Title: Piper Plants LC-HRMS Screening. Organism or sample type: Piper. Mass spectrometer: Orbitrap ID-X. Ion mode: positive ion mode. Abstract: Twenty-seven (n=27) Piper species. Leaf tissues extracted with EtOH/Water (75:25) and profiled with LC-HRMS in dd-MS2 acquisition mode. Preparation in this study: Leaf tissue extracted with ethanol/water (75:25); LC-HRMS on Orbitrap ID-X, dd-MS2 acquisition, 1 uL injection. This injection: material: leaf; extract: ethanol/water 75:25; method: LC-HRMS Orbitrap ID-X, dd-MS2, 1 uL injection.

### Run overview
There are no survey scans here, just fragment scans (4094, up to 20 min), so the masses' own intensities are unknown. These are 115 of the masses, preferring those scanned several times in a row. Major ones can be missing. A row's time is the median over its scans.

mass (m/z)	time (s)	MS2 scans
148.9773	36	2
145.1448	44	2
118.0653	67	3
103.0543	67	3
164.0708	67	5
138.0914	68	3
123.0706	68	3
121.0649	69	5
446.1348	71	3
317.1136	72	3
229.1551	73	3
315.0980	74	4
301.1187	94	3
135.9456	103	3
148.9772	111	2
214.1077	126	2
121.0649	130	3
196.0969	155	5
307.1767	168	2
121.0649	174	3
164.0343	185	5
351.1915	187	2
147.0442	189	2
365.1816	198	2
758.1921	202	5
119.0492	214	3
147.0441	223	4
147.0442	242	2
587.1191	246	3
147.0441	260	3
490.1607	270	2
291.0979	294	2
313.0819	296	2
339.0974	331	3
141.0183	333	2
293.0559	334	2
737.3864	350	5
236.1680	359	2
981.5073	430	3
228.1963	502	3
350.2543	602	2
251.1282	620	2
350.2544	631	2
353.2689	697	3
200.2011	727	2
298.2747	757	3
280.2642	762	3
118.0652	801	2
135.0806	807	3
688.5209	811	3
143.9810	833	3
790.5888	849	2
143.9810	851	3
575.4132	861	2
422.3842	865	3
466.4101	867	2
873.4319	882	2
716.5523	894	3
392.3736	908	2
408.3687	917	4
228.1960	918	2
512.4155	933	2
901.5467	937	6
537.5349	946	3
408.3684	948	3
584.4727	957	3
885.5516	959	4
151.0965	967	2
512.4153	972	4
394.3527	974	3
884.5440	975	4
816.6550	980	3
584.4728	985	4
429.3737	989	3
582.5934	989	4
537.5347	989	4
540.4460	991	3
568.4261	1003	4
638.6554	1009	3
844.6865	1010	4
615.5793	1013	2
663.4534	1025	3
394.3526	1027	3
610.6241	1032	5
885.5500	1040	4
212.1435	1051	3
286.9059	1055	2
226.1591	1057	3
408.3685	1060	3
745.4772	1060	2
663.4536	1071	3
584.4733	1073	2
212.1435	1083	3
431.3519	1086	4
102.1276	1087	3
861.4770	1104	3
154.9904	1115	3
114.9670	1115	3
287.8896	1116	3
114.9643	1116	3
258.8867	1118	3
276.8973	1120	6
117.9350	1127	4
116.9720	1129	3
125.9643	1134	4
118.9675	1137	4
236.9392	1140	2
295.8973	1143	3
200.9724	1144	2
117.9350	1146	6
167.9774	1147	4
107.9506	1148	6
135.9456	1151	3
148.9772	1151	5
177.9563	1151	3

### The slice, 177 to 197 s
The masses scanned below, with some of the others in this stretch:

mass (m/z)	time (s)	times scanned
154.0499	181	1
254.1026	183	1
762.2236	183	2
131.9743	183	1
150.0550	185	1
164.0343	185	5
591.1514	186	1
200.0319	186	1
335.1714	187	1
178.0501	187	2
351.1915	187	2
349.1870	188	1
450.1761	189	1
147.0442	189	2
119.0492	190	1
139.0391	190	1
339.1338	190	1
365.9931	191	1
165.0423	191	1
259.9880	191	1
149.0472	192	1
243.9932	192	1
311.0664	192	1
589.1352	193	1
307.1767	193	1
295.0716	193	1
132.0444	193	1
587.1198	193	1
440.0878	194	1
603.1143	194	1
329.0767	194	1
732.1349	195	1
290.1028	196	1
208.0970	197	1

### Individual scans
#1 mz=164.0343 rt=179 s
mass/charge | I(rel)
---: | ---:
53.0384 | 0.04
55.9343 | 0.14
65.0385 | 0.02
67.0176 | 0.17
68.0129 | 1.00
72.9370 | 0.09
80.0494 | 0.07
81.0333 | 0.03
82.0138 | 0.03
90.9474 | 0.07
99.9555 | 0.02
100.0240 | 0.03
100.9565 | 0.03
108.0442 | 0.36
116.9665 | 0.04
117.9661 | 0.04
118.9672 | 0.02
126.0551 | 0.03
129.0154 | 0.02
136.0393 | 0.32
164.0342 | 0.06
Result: Ion formula C8H6NO3+; adduct and structure open. Estimated probability 0.92.
Peak assignments: 67.0176: C4H3O+ loss of C4H3NO2; 68.0129: C3H2NO+ loss of C5H4O2; 80.0494: C5H6N+ loss of C3O3; 108.0442: C6H6NO+ loss of C2O2; 136.0393: C7H6NO2+ loss of CO; 164.0342: precursor

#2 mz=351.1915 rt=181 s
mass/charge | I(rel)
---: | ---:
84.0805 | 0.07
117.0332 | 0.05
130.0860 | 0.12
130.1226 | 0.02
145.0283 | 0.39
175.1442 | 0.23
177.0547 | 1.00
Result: C18H27N2O5+; most likely C18H26N2O5 as [M+H]+. No structure assigned. Estimated probability 0.96.
Peak assignments: 84.0805: C5H10N+; 117.0332: C8H5O+; 130.0860: C6H12NO2+; 145.0283: C9H5O2+; 175.1442: C8H19N2O2+; 177.0547: C10H9O3+

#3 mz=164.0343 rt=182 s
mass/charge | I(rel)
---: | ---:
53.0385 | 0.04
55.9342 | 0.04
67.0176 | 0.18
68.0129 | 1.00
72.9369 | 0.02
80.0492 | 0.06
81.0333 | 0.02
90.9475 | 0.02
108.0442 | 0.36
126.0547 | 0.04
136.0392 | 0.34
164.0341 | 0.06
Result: Ion formula C8H6NO3+; adduct and structure open. Estimated probability 1.00.
Peak assignments: 67.0176: C4H3O+ loss of C4H3NO2; 68.0129: C3H2NO+ loss of C5H4O2; 80.0492: C5H6N+ loss of C3O3; 108.0442: C6H6NO+ loss of C2O2; 136.0392: C7H6NO2+ loss of CO; 164.0341: precursor

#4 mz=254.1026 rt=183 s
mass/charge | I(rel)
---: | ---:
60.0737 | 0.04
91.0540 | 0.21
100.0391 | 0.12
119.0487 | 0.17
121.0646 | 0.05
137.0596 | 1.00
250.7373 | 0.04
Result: Ion formula C12H16NO5+; adduct and structure open. Estimated probability 1.00. Likely class: Phenols.
Peak assignments: 91.0540: C7H7+; 100.0391: C4H6NO2+; 119.0487: C8H7O+; 121.0646: C8H9O+; 137.0596: C8H9O2+

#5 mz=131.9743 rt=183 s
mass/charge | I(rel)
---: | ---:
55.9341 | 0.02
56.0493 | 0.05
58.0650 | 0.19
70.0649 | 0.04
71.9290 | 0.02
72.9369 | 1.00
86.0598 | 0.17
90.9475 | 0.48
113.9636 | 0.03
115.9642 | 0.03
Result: Reads as inorganic or metal-containing ion. Estimated probability 0.80.

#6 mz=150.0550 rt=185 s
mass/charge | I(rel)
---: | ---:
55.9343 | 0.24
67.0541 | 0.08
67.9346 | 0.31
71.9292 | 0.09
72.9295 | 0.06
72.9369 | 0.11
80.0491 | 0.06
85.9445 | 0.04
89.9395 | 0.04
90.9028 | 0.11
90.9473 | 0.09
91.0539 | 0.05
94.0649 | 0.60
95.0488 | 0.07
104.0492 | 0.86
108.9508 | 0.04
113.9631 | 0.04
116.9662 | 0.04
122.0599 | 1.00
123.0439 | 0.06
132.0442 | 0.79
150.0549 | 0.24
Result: C8H8NO2+; most likely C8H7NO2 as [M+H]+. No structure assigned. Estimated probability 0.95.
Peak assignments: 67.0541: C5H7+ loss of C3HNO2; 80.0491: C5H6N+ loss of C3H2O2; 91.0539: C7H7+ loss of CHNO2; 94.0649: C6H8N+ loss of C2O2; 95.0488: C6H7O+ loss of C2HNO; 104.0492: C7H6N+ loss of CH2O2; 122.0599: C7H8NO+ loss of CO; 123.0439: C7H7O2+ loss of HCN; 132.0442: C8H6NO+ loss of H2O; 150.0549: precursor
Ranked candidates for C8H7NO2 [M+H]+: 15% 5,6-Dihydroxyindole, Oc1cc2cc[nH]c2cc1O; 4% 3H-indole-2,3-diol, OC1=Nc2ccccc2C1O; 81% not listed

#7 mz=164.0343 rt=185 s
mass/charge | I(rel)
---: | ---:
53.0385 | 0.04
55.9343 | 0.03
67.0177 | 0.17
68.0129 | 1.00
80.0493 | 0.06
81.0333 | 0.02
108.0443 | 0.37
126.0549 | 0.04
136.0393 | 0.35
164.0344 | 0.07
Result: Ion formula C8H6NO3+; adduct and structure open. Estimated probability 1.00.
Peak assignments: 67.0177: C4H3O+ loss of C4H3NO2; 68.0129: C3H2NO+ loss of C5H4O2; 80.0493: C5H6N+ loss of C3O3; 108.0443: C6H6NO+ loss of C2O2; 136.0393: C7H6NO2+ loss of CO; 164.0344: precursor

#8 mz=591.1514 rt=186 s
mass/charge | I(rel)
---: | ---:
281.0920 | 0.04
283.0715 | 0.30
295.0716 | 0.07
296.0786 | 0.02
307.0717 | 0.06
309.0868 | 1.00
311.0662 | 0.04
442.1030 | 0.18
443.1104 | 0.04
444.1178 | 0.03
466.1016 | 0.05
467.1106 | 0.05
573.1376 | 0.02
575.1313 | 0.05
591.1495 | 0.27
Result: Ion formula probably C32H23N4O8+. Estimated probability 0.65.
Peak assignments: 283.0715: C15H11N2O4+; 295.0716: C16H11N2O4+; 307.0717: C17H11N2O4+; 309.0868: C17H13N2O4+; 311.0662: C16H11N2O5+; 442.1030: C24H16N3O6+; 466.1016: C26H16N3O6+; 591.1495: precursor
Ranked candidates for C32H22N4O8 [M+H]+: 6% Oc1cc2cc(-c3c(O)c(O)cc4cc(-c5c(-c6c(O)c(O)cc7cc[nH]c67)[nH]c6cc(O)c(O)cc56)[nH]c34)[nH]c2cc1O; 5% Oc1cc2[nH]c(-c3c(O)c(O)cc4cc[nH]c34)c(-c3c(-c4c(O)c(O)cc5cc[nH]c45)[nH]c4cc(O)c(O)cc34)c2cc1O; 89% not listed

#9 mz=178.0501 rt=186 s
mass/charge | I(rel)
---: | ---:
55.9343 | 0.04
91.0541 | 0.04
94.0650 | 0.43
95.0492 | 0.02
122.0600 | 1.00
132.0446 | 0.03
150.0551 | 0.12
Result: Ion formula C9H8NO3+; adduct and structure open. Estimated probability 1.00.
Peak assignments: 94.0650: C6H8N+ loss of C3O3; 122.0600: C7H8NO+ loss of C2O2; 150.0551: C8H8NO2+ loss of CO

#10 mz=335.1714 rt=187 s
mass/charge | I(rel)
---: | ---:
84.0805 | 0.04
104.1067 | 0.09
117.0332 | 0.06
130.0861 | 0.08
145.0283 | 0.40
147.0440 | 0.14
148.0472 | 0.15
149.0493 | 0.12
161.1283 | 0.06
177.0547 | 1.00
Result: Ranked ion formulas (unconfirmed): C16H23N4O4+, score 0.81. The first would be C16H22N4O4 as [M+H]+. Assuming C16H23N4O4+: fragment formulas: 177.0547 C10H9O3+, 161.1283 C7H17N2O2+, 147.0440 C9H7O2+, 145.0283 C9H5O2+, 130.0861 C6H12NO2+, 117.0332 C8H5O+, 104.1067 C5H14NO+, 84.0805 C5H10N+. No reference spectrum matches.

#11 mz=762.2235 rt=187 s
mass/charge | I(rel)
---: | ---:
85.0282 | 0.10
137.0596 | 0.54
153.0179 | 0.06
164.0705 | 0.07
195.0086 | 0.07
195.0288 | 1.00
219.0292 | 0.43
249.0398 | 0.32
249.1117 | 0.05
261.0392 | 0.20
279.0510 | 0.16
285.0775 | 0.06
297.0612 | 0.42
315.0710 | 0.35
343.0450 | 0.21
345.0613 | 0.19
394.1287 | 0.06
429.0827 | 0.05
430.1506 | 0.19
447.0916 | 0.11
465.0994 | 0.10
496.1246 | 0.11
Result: Ion formula probably C35H40NO18+. Estimated probability 0.51.
Peak assignments: 85.0282: C4H5O2+; 137.0596: C8H9O2+; 153.0179: C7H5O4+; 164.0705: C9H10NO2+; 195.0288: C9H7O5+; 219.0292: C11H7O5+; 249.0398: C12H9O6+; 249.1117: C14H17O4+; 261.0392: C13H9O6+; 297.0612: C13H13O8+; 315.0710: C13H15O9+; 343.0450: C17H11O8+; 345.0613: C17H13O8+; 394.1287: C22H20NO6+; 429.0827: C21H17O10+; 430.1506: C22H24NO8+; 447.0916: C21H19O11+; 496.1246: C25H22NO10+

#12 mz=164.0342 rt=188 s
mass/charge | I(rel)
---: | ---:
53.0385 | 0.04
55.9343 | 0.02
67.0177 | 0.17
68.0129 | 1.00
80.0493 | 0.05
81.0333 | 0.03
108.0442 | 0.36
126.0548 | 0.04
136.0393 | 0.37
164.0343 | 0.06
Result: Ion formula C8H6NO3+; adduct and structure open. Estimated probability 1.00.
Peak assignments: 67.0177: C4H3O+ loss of C4H3NO2; 68.0129: C3H2NO+ loss of C5H4O2; 80.0493: C5H6N+ loss of C3O3; 108.0442: C6H6NO+ loss of C2O2; 136.0393: C7H6NO2+ loss of CO; 164.0343: precursor

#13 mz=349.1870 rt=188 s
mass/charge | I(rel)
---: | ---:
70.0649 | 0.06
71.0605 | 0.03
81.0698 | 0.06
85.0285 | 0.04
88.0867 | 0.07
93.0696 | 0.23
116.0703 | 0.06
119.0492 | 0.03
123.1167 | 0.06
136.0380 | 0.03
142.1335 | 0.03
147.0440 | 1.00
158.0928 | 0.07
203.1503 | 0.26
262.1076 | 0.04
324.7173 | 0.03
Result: Ranked ion formulas (unconfirmed): C17H25N4O4+, score 0.78. The first would be C17H24N4O4 as [M+H]+. Assuming C17H25N4O4+: assigned product ions: 203.1503 C8H19N4O2+, 158.0928 C6H12N3O2+, 147.0440 C9H7O2+, 123.1167 C9H15+, 116.0703 C5H10NO2+, 93.0696 C7H9+, 88.0867 C3H10N3+, 81.0698 C6H9+, 70.0649 C4H8N+. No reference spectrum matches.

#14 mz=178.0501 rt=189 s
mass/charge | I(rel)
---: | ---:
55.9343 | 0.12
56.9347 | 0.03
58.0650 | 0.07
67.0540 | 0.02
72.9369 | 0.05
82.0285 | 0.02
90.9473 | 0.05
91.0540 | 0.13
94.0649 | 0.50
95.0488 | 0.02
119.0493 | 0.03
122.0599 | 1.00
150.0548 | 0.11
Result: Ion formula C9H8NO3+; adduct and structure open. Estimated probability 1.00.
Peak assignments: 91.0540: C7H7+ loss of C2HNO3; 94.0649: C6H8N+ loss of C3O3; 122.0599: C7H8NO+ loss of C2O2; 150.0548: C8H8NO2+ loss of CO

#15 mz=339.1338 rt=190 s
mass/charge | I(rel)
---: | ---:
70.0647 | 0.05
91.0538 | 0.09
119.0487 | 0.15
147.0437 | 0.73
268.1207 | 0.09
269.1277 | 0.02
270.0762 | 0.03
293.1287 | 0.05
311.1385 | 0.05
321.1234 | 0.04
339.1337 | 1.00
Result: Ion formula C19H19N2O4+; adduct and structure open. Estimated probability 0.97.
Peak assignments: 70.0647: C4H8N+; 91.0538: C7H7+; 119.0487: C8H7O+; 147.0437: C9H7O2+; 268.1207: C16H16N2O2+•; 293.1287: C18H17N2O2+ loss of CH2O2; 311.1385: C18H19N2O3+ loss of CO; 321.1234: C19H17N2O3+ loss of H2O; 339.1337: precursor
Ranked candidates for C19H18N2O4 [M+H]+: 22% O=C(C=Cc1ccc(O)cc1)NCNC(=O)C=Cc1ccc(O)cc1; 78% not listed

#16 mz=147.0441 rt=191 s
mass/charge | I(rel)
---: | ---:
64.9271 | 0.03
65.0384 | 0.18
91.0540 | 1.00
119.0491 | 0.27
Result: Ion formula C9H7O2+; adduct and structure open. Estimated probability 1.00.
Peak assignments: 65.0384: C5H5+ loss of C4H2O2; 91.0540: C7H7+ loss of C2O2; 119.0491: C8H7O+ loss of CO

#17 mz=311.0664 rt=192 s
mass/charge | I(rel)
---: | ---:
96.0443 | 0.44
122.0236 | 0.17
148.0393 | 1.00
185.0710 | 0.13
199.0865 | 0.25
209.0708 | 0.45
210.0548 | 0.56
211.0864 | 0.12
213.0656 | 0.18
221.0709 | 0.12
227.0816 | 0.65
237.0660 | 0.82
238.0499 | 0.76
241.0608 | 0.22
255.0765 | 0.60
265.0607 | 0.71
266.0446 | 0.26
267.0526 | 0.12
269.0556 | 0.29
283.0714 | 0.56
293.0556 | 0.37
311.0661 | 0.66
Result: C16H11N2O5+; most likely C16H10N2O5 as [M+H]+. No structure assigned. Estimated probability 0.77.
Peak assignments: 122.0236: C6H4NO2+; 148.0393: C8H6NO2+; 209.0708: C13H9N2O+; 210.0548: C13H8NO2+; 211.0864: C13H11N2O+ loss of C3O4; 213.0656: C12H9N2O2+ loss of C4H2O3; 221.0709: C14H9N2O+ loss of C2H2O4; 227.0816: C13H11N2O2+ loss of C3O3; 237.0660: C14H9N2O2+ loss of C2H2O3; 238.0499: C14H8NO3+ loss of C2H3NO2; 241.0608: C13H9N2O3+ loss of C3H2O2; 255.0765: C14H11N2O3+ loss of C2O2; 265.0607: C15H9N2O3+ loss of CH2O2; 266.0446: C15H8NO4+ loss of CH3NO; 267.0526: C15H9NO4+•; 269.0556: C14H9N2O4+ loss of C2H2O; 283.0714: C15H11N2O4+ loss of CO; 293.0556: C16H9N2O4+ loss of H2O; 311.0661: precursor

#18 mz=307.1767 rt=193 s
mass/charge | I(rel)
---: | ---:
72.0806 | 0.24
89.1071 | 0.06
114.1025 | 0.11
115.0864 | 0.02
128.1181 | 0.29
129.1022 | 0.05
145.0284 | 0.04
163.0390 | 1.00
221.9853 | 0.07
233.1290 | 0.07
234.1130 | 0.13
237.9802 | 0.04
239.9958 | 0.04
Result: C15H23N4O3+; most likely C15H22N4O3 as [M+H]+. No structure assigned. Estimated probability 0.95. Likely class: Cinnamic acids and derivatives.
Peak assignments: 72.0806: C4H10N+; 89.1071: C4H13N2+; 114.1025: C5H12N3+; 128.1181: C6H14N3+; 129.1022: C6H13N2O+; 163.0390: C9H7O3+; 233.1290: C13H17N2O2+ loss of C2H6N2O; 234.1130: C13H16NO3+ loss of C2H7N3
Ranked candidates for C15H22N4O3 [M+H]+: 15% CNC(=N)NCCCCNC(=O)C=Cc1ccc(O)c(O)c1 (in silico); 85% not listed

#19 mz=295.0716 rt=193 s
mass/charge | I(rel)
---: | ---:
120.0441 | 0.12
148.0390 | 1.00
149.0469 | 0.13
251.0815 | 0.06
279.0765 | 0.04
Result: Ion formula probably C16H11N2O4+. Estimated probability 0.51.
Peak assignments: 120.0441: C7H6NO+; 148.0390: C8H6NO2+; 149.0469: C8H7NO2+•; 251.0815: C15H11N2O2+ loss of CO2

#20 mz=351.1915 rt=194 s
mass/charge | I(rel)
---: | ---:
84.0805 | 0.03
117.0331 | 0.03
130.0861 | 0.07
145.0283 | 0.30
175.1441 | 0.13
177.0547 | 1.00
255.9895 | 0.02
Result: C18H27N2O5+; most likely C18H26N2O5 as [M+H]+. No structure assigned. Estimated probability 0.96.
Peak assignments: 130.0861: C6H12NO2+; 145.0283: C9H5O2+; 175.1441: C8H19N2O2+; 177.0547: C10H9O3+

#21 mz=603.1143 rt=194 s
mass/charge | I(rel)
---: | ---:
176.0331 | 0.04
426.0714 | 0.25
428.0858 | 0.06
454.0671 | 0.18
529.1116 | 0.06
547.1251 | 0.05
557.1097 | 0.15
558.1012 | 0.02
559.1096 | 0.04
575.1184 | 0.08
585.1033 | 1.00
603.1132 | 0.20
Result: Formula C22H16F2N10O9 ([M+H]+), rings plus double bonds: 19. No structure assigned.
Peak assignments: 529.1116: C20H15F2N10O6+ loss of C2H2O3; 547.1251: C20H17F2N10O7+ loss of C2O2; 557.1097: C21H15F2N10O7+ loss of CH2O2; 575.1184: C21H17F2N10O8+ loss of CO; 585.1033: C22H15F2N10O8+ loss of H2O; 603.1132: precursor

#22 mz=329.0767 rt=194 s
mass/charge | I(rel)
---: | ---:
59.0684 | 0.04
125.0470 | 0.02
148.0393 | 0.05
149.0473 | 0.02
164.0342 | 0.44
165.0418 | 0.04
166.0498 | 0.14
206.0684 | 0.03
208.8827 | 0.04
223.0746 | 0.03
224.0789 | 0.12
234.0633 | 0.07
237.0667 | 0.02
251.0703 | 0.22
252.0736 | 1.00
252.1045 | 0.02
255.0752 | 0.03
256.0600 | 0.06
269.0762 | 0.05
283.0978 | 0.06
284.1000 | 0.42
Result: Ion formula probably C16H13N2O6+. Another ion of the same compound would help confirm this.

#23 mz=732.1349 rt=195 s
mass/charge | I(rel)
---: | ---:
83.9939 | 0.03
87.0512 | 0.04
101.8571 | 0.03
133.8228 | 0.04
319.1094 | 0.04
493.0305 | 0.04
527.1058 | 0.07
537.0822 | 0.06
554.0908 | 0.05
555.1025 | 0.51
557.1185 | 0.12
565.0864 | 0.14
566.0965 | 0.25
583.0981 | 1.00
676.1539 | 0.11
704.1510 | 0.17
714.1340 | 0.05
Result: Ranked ion formulas (unconfirmed): C23H36NNaO22P+, score 0.10. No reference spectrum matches.

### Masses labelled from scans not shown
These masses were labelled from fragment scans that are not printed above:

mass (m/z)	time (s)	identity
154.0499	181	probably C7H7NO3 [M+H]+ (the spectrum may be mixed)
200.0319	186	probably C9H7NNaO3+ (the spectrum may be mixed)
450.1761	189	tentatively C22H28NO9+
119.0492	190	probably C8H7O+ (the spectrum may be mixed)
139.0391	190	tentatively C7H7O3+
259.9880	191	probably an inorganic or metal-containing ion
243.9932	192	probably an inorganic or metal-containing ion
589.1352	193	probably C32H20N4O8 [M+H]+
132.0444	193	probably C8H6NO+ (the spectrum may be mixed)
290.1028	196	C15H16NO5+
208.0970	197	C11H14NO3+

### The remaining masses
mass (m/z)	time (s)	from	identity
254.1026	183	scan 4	C12H16NO5+
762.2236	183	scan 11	tentatively C35H40NO18+
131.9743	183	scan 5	probably an inorganic or metal-containing ion
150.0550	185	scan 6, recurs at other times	probably C8H7NO2 [M+H]+ (perhaps background, or a peak's tail)
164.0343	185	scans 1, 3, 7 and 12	C8H6NO3+
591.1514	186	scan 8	tentatively C32H23N4O8+
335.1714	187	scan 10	unknown
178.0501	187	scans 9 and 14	C9H8NO3+
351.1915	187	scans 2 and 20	probably C18H26N2O5 [M+H]+
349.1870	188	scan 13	unknown
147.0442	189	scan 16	C9H7O2+
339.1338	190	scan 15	C19H19N2O4+
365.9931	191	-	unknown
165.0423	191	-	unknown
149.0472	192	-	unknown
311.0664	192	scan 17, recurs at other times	probably C16H10N2O5 [M+H]+ (perhaps background, or a peak's tail)
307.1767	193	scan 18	probably C15H22N4O3 [M+H]+
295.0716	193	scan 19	tentatively C16H11N2O4+
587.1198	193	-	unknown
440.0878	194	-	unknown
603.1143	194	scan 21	probably C22H16F2N10O9 [M+H]+
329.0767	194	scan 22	tentatively C16H13N2O6+
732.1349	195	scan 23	unknown